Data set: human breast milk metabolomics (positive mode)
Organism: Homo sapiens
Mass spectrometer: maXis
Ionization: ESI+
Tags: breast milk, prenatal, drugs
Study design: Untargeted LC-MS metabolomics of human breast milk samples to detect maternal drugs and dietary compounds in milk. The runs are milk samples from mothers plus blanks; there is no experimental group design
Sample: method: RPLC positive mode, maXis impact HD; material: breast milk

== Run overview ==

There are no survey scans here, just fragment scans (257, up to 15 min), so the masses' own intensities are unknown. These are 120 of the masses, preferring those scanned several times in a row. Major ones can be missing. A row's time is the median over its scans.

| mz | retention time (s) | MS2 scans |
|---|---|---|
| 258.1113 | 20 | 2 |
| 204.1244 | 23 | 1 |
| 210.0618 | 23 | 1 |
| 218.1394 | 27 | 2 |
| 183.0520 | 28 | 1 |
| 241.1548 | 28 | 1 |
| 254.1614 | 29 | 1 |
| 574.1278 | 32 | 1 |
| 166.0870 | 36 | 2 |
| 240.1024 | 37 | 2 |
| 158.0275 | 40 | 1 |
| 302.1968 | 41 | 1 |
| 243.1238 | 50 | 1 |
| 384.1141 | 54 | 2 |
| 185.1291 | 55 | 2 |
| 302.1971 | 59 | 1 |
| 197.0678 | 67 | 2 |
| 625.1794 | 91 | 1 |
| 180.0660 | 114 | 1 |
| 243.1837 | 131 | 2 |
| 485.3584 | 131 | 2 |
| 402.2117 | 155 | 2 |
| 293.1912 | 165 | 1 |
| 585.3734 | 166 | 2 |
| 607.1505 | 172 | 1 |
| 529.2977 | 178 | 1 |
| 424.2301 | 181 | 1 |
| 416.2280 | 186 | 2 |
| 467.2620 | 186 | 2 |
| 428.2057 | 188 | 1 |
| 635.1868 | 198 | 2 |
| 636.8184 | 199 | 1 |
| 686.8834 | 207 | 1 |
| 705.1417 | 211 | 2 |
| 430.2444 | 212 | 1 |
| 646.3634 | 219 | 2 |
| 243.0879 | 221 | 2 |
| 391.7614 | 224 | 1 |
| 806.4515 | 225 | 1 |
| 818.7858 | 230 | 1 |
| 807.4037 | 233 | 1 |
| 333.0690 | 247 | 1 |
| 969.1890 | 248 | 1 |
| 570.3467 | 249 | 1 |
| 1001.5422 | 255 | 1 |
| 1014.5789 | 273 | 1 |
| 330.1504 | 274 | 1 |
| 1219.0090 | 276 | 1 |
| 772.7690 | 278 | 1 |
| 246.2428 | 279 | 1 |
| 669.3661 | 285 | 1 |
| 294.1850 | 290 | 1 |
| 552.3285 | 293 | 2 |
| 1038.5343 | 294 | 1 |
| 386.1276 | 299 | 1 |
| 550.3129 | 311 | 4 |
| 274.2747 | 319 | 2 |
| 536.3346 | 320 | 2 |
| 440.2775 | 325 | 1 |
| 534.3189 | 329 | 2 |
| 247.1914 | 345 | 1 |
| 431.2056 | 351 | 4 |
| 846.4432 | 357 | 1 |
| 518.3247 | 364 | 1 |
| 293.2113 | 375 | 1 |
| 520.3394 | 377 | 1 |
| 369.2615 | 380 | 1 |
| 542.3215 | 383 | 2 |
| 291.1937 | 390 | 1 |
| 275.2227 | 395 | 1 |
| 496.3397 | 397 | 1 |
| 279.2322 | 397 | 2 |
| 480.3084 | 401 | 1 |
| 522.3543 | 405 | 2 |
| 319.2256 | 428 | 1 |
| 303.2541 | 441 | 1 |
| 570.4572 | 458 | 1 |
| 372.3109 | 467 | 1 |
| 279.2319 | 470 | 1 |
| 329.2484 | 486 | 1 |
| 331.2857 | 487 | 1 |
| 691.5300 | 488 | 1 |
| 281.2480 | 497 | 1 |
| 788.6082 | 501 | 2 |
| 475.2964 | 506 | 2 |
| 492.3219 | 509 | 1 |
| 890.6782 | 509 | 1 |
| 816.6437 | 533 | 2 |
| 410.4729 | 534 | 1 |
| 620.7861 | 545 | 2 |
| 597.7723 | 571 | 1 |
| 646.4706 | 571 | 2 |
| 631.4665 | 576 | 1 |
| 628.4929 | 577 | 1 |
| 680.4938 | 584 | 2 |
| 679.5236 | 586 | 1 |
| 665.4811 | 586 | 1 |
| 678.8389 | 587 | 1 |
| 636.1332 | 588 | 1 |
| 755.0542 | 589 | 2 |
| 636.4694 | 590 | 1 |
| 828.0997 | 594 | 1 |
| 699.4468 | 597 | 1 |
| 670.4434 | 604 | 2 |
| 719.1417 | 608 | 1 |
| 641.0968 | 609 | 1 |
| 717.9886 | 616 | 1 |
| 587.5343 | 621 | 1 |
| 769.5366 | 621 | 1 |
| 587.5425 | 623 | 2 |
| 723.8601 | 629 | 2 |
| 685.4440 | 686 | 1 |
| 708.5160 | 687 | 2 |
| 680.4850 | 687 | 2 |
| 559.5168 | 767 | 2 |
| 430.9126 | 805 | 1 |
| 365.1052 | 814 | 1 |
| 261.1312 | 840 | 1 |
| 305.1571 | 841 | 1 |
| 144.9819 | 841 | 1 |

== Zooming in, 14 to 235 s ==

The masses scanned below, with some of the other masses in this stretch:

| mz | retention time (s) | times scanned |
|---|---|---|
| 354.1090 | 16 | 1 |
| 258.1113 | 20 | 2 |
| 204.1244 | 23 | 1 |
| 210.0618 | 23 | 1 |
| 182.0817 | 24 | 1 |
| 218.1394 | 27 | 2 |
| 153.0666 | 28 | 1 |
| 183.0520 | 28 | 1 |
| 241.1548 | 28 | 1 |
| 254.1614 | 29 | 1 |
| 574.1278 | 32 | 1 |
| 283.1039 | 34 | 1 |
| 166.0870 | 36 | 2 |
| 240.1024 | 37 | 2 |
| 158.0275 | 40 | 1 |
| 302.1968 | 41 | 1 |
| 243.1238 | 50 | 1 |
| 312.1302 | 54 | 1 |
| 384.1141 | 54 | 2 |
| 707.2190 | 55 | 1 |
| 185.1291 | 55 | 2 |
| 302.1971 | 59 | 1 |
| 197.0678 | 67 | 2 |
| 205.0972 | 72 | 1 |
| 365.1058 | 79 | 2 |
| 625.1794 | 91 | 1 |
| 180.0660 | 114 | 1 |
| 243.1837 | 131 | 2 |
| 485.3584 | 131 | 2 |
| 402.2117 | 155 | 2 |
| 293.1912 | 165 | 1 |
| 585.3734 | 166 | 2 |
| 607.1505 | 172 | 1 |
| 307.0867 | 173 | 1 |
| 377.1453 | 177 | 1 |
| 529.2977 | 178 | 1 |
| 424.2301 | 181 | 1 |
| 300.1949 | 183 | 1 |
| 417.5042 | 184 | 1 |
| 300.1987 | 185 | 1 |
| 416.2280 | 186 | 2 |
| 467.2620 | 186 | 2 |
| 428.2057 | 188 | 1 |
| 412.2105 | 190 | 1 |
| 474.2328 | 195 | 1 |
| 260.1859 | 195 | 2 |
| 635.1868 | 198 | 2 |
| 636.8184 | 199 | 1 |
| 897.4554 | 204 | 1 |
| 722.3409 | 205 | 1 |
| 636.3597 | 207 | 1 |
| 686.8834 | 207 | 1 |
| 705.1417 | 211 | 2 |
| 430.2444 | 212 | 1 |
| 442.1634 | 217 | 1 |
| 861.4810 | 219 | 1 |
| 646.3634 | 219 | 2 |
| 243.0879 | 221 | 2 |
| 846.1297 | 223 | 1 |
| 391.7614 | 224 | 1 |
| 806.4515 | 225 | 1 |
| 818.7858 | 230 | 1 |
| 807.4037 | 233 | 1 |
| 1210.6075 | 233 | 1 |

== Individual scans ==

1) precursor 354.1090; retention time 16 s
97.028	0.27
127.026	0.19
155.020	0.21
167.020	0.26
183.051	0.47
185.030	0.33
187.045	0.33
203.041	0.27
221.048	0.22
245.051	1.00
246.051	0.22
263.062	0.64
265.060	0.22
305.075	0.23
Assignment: No confident formula. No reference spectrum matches.

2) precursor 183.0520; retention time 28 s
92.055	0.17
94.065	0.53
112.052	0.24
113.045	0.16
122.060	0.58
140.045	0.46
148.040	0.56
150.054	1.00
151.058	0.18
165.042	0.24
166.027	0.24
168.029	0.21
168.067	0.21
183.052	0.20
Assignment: Ion formula probably C6H7N4O3+.

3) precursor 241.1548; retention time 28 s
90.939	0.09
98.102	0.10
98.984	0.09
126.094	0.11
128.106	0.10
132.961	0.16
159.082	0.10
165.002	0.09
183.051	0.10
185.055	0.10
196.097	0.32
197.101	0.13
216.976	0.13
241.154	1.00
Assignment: Mass differences fit C2H7N to 196.097. No confident formula. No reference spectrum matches.

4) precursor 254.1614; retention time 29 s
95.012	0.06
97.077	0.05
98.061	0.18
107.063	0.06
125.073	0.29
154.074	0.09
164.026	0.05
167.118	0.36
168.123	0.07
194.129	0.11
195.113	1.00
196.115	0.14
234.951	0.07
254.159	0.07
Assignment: Tentatively Verpacamide A, NC(N)=NCCCC1NC(=O)C2CCCN2C1=O or a related isomer (C11H19N5O2, [M+H]+). Class: Carboxylic acids and derivatives.
Assigned peaks: 97.077 C5H9N2+; 98.061 C5H8NO+; 125.073 C6H9N2O+; 154.074 C5H8N5O+; 167.118 C9H15N2O+ (loss of C2H5N3O); 194.129 C10H16N3O+ (loss of CH4N2O); 195.113 C10H15N2O2+ (loss of CH5N3); 254.159 C11H20N5O2+ (precursor)

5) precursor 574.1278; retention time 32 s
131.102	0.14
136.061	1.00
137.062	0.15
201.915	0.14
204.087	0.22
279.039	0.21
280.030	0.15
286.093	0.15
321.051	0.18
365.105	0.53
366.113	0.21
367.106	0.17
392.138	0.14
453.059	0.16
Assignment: Ion formula probably C19H25N7O12P+.
Possible structures for C19H24N7O12P [M+H]+ (probability): Nc1ncnc2c1ncn2C1OC(CO)C(OP(=O)(O)OCC2OC(n3ccc(=O)[nH]c3=O)C(O)C2O)C1O 0.15; Uridylyladenosine, Nc1ncnc2c1ncn2C1OC(COP(=O)(O)OC2C(CO)OC(n3ccc(=O)[nH]c3=O)C2O)C(O)C1O 0.10; none of these 0.75

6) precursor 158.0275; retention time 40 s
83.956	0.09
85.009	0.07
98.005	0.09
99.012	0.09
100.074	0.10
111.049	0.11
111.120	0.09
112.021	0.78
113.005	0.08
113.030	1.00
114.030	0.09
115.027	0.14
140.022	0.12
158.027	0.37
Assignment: Ion formula probably C6H8NO2S+. This spectrum alone may not be enough to confirm it.
Assigned peaks: 98.005 C4H4NS+ (loss of C2H4O2); 112.021 C5H6NS+ (loss of CH2O2); 113.005 C5H5OS+ (loss of CH3NO); 158.027 C6H8NO2S+ (precursor)
Possible structures for C6H7NO2S [M+H]+ (probability): Cc1ncsc1CC(=O)O 0.39; none of these 0.61

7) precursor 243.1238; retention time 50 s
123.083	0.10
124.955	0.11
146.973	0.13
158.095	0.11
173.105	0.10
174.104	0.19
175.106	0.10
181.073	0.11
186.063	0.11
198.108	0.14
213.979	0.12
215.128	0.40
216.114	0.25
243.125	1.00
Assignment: Ion formula probably C13H15N4O+. A better scan would help confirm this.

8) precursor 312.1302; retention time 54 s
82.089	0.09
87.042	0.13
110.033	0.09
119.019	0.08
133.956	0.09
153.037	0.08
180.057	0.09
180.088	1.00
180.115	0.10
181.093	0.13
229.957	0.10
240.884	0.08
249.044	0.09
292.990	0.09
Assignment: [M+H]+ of C12H17N5O5; best candidate, uncertain: N2,N2-Dimethylguanosine, CN(C)c1nc2c(ncn2C2OC(CO)C(O)C2O)c(=O)[nH]1. Class: Purine nucleosides.
Assigned peaks: 180.057 C11H6N3+; 180.088 C7H10N5O+
Possible structures for C12H17N5O5 [M+H]+ (probability): N2,N2-Dimethylguanosine, CN(C)c1nc2c(ncn2C2OC(CO)C(O)C2O)c(=O)[nH]1 0.58; none of these 0.42

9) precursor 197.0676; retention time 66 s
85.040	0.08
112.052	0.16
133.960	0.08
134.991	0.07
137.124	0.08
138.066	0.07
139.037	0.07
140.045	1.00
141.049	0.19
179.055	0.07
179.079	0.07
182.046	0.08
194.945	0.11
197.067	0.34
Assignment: [M+H]+ of C7H8N4O3; best candidate, uncertain: 1,7-dimethyluric acid, Cn1c(=O)[nH]c2[nH]c(=O)n(C)c2c1=O.
Assigned peaks: 85.040 C3H5N2O+; 112.052 C4H6N3O+ (loss of C3H3NO2); 138.066 C6H8N3O+ (loss of CHNO2); 140.045 C5H6N3O2+ (loss of C2H3NO); 179.055 C7H7N4O2+ (loss of H2O); 197.067 C7H9N4O3+ (precursor)
Possible structures for C7H8N4O3 [M+H]+ (probability): 1,7-dimethyluric acid, Cn1c(=O)[nH]c2[nH]c(=O)n(C)c2c1=O 0.58; 1,9-dimethyluric acid, Cn1c(=O)[nH]c2c([nH]c(=O)n2C)c1=O 0.19; none of these 0.23

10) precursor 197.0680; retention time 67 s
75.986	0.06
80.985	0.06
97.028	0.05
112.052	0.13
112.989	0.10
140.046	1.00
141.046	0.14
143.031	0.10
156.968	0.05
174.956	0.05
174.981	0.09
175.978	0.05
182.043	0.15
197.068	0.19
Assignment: [M+H]+ of C7H8N4O3; best candidate, uncertain: 1,7-dimethyluric acid, Cn1c(=O)[nH]c2[nH]c(=O)n(C)c2c1=O.
Assigned peaks: 97.028 C5H5O2+; 112.052 C4H6N3O+ (loss of C3H3NO2); 140.046 C5H6N3O2+ (loss of C2H3NO); 197.068 C7H9N4O3+ (precursor)
Possible structures for C7H8N4O3 [M+H]+ (probability): 1,7-dimethyluric acid, Cn1c(=O)[nH]c2[nH]c(=O)n(C)c2c1=O 0.58; 1,9-dimethyluric acid, Cn1c(=O)[nH]c2c([nH]c(=O)n2C)c1=O 0.14; none of these 0.28

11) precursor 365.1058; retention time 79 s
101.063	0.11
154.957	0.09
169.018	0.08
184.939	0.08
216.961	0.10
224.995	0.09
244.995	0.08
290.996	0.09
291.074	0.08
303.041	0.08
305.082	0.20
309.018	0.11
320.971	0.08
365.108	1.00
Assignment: Ion formula probably C12H22NaO11+. A better scan would help confirm this.

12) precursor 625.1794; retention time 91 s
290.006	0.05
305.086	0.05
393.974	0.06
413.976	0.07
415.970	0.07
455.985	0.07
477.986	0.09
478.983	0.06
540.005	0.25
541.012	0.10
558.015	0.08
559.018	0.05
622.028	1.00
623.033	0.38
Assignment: Ion formula C28H33O16+; adduct and structure open. Much of the strong signal is not assigned to this ion.

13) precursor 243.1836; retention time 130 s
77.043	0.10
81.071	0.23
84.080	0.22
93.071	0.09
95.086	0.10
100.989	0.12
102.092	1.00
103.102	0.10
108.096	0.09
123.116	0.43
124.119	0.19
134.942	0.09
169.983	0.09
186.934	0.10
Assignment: Small ions: 93.071 C7H9+, 84.080 C5H10N+, 81.071 C6H9+. No confident formula. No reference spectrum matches.

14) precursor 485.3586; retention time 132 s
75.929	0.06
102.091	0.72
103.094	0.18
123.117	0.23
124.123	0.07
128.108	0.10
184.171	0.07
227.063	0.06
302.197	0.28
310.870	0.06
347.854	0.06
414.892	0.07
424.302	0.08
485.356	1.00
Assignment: Ion formula probably C26H49N2O6+.
Assigned peaks: 102.091 C5H12NO+; 123.117 C9H15+; 128.108 C7H14NO+; 184.171 C11H22NO+; 302.197 C15H28NO5+; 485.356 C26H49N2O6+ (precursor)
Possible structures for C26H48N2O6 [M+H]+ (probability): CC1(C)CC(OC(=O)CCC(=O)OC2CC(C)(C)N(CCO)C(C)(C)C2)CC(C)(C)N1CCO 0.20; CCON1C(C)(C)CC(OC(=O)CCC(=O)OC2CC(C)(C)N(OCC)C(C)(C)C2)CC1(C)C 0.09; CC(O)N1C(C)(C)CC(OC(=O)CCC(=O)OC2CC(C)(C)N(C(C)O)C(C)(C)C2)CC1(C)C 0.08; none of these 0.63

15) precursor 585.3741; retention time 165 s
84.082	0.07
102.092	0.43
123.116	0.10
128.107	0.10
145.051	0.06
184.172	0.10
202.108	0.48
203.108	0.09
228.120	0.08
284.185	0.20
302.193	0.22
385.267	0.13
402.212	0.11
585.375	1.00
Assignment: Ion formula probably C30H53N2O9+.
Assigned peaks: 84.082 C5H10N+; 102.092 C5H12NO+; 123.116 C9H15+; 128.107 C7H14NO+; 145.051 C6H9O4+; 184.172 C11H22NO+; 202.108 C9H16NO4+; 284.185 C15H26NO4+; 302.193 C22H24N+; 385.267 C20H37N2O5+; 402.212 C19H32NO8+; 585.375 C30H53N2O9+ (precursor)

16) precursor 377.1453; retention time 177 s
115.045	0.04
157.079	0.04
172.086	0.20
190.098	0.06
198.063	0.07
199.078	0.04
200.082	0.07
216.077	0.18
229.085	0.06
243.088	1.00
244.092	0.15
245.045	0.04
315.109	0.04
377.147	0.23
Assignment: Likely Riboflavin, Cc1cc2nc3c(=O)[nH]c(=O)nc-3n(CC(O)C(O)C(O)CO)c2cc1C (C17H20N4O6, [M+H]+). Class: Pteridines and derivatives.
Assigned peaks: 172.086 C10H10N3+; 190.098 C10H12N3O+; 200.082 C11H10N3O+; 216.077 C11H10N3O2+; 315.109 C15H15N4O4+ (loss of C2H6O2); 377.147 C17H21N4O6+ (precursor)
Possible structures for C17H20N4O6 [M+H]+ (probability): Riboflavin, Cc1cc2nc3c(=O)[nH]c(=O)nc-3n(CC(O)C(O)C(O)CO)c2cc1C 0.90; none of these 0.10

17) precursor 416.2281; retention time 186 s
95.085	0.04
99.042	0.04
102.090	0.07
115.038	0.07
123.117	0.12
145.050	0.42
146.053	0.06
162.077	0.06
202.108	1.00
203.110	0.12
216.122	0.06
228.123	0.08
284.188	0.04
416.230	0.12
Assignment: Likely formula C20H33NO8 ([M+H]+, ion C20H34NO8+).
Assigned peaks: 102.090 C5H12NO+; 115.038 C5H7O3+; 123.117 C9H15+; 145.050 C6H9O4+; 162.077 C6H12NO4+; 202.108 C9H16NO4+; 216.122 C10H18NO4+; 228.123 C11H18NO4+; 284.188 C15H26NO4+; 416.230 C20H34NO8+ (precursor)
Possible structures for C20H33NO8 [M+H]+ (probability): COC(=O)CCC(=O)OC1CC(C)(C)N(CCOC(=O)CCC(=O)O)C(C)(C)C1 (in silico) 0.18; none of these 0.82

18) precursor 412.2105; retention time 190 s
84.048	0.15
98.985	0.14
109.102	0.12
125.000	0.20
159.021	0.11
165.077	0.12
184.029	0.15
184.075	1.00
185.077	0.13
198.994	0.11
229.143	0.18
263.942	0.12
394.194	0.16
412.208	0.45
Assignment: Tentatively the lipid LPC 9:1;O (C17H34NO8P, [M+H]+). A better scan would help confirm this.
Assigned peaks: 98.985 H4O4P+; 109.102 C8H13+; 125.000 C2H6O4P+; 159.021 C6H8O3P+; 165.077 C6H13O5+; 229.143 C12H21O4+; 412.208 C17H35NO8P+ (precursor)

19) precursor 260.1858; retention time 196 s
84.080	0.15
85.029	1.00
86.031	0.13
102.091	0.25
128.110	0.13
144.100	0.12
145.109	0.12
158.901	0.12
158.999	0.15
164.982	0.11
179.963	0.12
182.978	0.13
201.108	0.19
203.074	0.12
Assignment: Ion formula probably C13H26NO4+. Much of the strong signal is not assigned to this ion.

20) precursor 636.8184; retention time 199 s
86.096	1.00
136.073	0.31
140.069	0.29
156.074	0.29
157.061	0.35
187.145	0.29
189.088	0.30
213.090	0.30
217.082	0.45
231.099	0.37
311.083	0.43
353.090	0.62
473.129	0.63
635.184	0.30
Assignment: Small ions: 86.096 C5H12N+. No confident formula. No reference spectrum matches.

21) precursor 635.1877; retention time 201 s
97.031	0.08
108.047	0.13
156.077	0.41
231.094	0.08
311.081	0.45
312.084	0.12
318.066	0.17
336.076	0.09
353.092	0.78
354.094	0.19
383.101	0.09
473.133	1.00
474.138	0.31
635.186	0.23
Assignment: [M+H]+ of C24H34N4O14S; probably COc1cc(NS(=O)(=O)c2ccc(NC3OC(CO)C(OC4OC(CO)C(O)C(O)C4O)C(O)C3O)cc2)nc(OC)n1 or a near isomer.
Assigned peaks: 156.077 C6H10N3O2+; 635.186 C24H35N4O14S+ (precursor)

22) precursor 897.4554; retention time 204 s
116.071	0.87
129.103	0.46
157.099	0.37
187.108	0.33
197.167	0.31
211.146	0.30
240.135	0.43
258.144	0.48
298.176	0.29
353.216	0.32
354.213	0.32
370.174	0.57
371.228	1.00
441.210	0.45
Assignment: Small ions: 116.071 C5H10NO2+. No confident formula. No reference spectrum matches.

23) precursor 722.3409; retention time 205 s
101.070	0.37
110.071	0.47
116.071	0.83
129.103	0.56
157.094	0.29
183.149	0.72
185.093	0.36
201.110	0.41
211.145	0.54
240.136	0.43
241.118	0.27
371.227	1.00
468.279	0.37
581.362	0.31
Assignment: Small ions: 116.071 C5H10NO2+, 101.070 C4H9N2O+. No confident formula. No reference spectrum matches.

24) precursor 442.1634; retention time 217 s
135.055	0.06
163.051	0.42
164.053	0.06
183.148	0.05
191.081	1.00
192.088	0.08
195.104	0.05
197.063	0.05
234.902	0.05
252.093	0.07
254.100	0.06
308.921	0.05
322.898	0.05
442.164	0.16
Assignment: Likely formula C22H24ClN5O3 ([M+H]+, ion C22H25ClN5O3+). Class: Benzimidazoles.
Assigned peaks: 135.055 C7H7N2O+; 191.081 C10H11N2O2+; 192.088 C8H10N5O+; 195.104 C11H15O3+; 254.100 C7H17ClN5O3+; 442.164 C22H25ClN5O3+ (precursor)

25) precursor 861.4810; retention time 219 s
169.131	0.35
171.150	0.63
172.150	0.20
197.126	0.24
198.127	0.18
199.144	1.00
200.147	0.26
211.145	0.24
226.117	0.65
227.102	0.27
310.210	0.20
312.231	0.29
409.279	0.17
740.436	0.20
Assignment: No confident formula. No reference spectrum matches.

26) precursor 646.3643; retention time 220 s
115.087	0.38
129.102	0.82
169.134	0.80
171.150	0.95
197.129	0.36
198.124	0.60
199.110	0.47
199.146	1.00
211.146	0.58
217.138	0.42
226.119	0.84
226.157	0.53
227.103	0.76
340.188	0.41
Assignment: Small ions: 115.087 C5H11N2O+. No confident formula. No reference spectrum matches.

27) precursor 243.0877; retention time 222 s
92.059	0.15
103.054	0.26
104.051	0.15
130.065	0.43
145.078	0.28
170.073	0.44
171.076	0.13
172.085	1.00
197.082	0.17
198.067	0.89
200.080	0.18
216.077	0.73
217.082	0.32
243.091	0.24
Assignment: Ion formula C12H11N4O2+; adduct and structure open. Class: Pteridines and derivatives. A better scan would help confirm this.
Assigned peaks: 103.054 C8H7+; 104.051 C7H6N+; 130.065 C9H8N+; 170.073 C10H8N3+ (loss of C2H3NO2); 197.082 C11H9N4+ (loss of CH2O2); 198.067 C11H8N3O+ (loss of CH3NO); 216.077 C11H10N3O2+ (loss of HCN)

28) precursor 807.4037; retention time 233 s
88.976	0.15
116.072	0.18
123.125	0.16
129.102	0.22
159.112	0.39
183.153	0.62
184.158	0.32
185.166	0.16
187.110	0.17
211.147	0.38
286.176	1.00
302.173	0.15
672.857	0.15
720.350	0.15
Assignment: Small ions: 116.072 C5H10NO2+. No confident formula. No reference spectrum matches.

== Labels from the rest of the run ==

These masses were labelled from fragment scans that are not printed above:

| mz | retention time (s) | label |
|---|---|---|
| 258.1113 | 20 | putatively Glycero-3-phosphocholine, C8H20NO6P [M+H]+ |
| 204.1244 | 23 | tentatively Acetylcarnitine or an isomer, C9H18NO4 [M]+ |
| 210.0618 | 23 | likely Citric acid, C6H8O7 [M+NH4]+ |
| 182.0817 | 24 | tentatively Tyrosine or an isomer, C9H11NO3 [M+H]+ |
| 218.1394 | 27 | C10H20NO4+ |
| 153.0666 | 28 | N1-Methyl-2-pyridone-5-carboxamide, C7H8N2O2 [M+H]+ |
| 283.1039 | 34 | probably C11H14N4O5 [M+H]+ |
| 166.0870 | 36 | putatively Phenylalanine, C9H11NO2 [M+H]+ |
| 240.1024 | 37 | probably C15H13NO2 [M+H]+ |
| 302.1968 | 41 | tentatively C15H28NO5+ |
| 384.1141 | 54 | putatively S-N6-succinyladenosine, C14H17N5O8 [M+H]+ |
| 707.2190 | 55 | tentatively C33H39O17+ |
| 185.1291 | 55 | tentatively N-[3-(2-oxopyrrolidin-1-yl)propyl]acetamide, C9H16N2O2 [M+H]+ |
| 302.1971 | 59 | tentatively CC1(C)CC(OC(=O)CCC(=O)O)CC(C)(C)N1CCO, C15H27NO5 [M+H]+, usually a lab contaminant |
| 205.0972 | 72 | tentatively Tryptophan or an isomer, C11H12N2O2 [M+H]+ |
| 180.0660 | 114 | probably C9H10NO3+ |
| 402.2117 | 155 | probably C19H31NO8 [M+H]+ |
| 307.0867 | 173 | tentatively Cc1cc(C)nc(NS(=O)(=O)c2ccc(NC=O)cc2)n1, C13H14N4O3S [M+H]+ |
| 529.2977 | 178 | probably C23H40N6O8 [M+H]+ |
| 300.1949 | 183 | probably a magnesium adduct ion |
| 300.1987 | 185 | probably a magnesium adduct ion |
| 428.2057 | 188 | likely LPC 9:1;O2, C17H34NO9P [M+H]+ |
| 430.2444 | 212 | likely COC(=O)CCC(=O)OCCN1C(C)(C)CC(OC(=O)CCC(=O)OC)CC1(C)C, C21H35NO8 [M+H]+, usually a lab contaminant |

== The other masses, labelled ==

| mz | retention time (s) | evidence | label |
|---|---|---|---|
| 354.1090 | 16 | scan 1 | unlabelled |
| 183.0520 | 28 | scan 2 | tentatively C6H7N4O3+ |
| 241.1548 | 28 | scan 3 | unlabelled |
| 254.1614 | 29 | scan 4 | tentatively Verpacamide A or an isomer, C11H19N5O2 [M+H]+ |
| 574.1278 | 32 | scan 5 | tentatively C19H25N7O12P+ |
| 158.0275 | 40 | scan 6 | tentatively C6H8NO2S+ |
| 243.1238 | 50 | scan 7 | tentatively C13H15N4O+ |
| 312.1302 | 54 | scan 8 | tentatively N2,N2-Dimethylguanosine, C12H17N5O5 [M+H]+ |
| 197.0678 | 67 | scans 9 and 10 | tentatively 1,7-dimethyluric acid, C7H8N4O3 [M+H]+ |
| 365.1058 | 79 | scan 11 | tentatively C12H22NaO11+ |
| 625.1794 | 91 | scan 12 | probably C28H33O16+ (the spectrum may be mixed) |
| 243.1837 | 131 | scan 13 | unlabelled |
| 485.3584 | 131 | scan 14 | tentatively C26H49N2O6+ |
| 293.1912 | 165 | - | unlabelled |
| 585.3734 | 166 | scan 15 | tentatively C30H53N2O9+ |
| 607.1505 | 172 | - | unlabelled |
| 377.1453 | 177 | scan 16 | likely Riboflavin, C17H20N4O6 [M+H]+ |
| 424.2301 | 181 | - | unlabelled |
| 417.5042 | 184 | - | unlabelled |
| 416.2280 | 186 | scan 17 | probably C20H33NO8 [M+H]+ |
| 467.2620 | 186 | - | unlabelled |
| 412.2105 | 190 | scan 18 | tentatively LPC 9:1;O, C17H34NO8P [M+H]+ |
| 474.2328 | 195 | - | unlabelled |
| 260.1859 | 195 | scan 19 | tentatively C13H26NO4+ (the spectrum may be mixed) |
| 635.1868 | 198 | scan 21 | likely COc1cc(NS(=O)(=O)c2ccc(NC3OC(CO)C(OC4OC(CO)C(O)C(O)C4O)C(O)C3O)cc2)nc(OC)n1 or an isomer, C24H34N4O14S [M+H]+ |
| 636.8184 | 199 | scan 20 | unlabelled |
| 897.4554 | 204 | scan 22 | unlabelled |
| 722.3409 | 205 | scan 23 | unlabelled |
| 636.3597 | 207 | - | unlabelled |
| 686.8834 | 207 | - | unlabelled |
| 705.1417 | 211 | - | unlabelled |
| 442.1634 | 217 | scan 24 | probably C22H24ClN5O3 [M+H]+ |
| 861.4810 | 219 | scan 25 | unlabelled |
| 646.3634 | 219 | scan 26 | unlabelled |
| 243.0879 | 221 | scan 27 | probably C12H11N4O2+ |
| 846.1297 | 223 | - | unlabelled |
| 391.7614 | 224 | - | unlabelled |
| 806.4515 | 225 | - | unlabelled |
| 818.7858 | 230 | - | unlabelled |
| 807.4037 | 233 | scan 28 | unlabelled |
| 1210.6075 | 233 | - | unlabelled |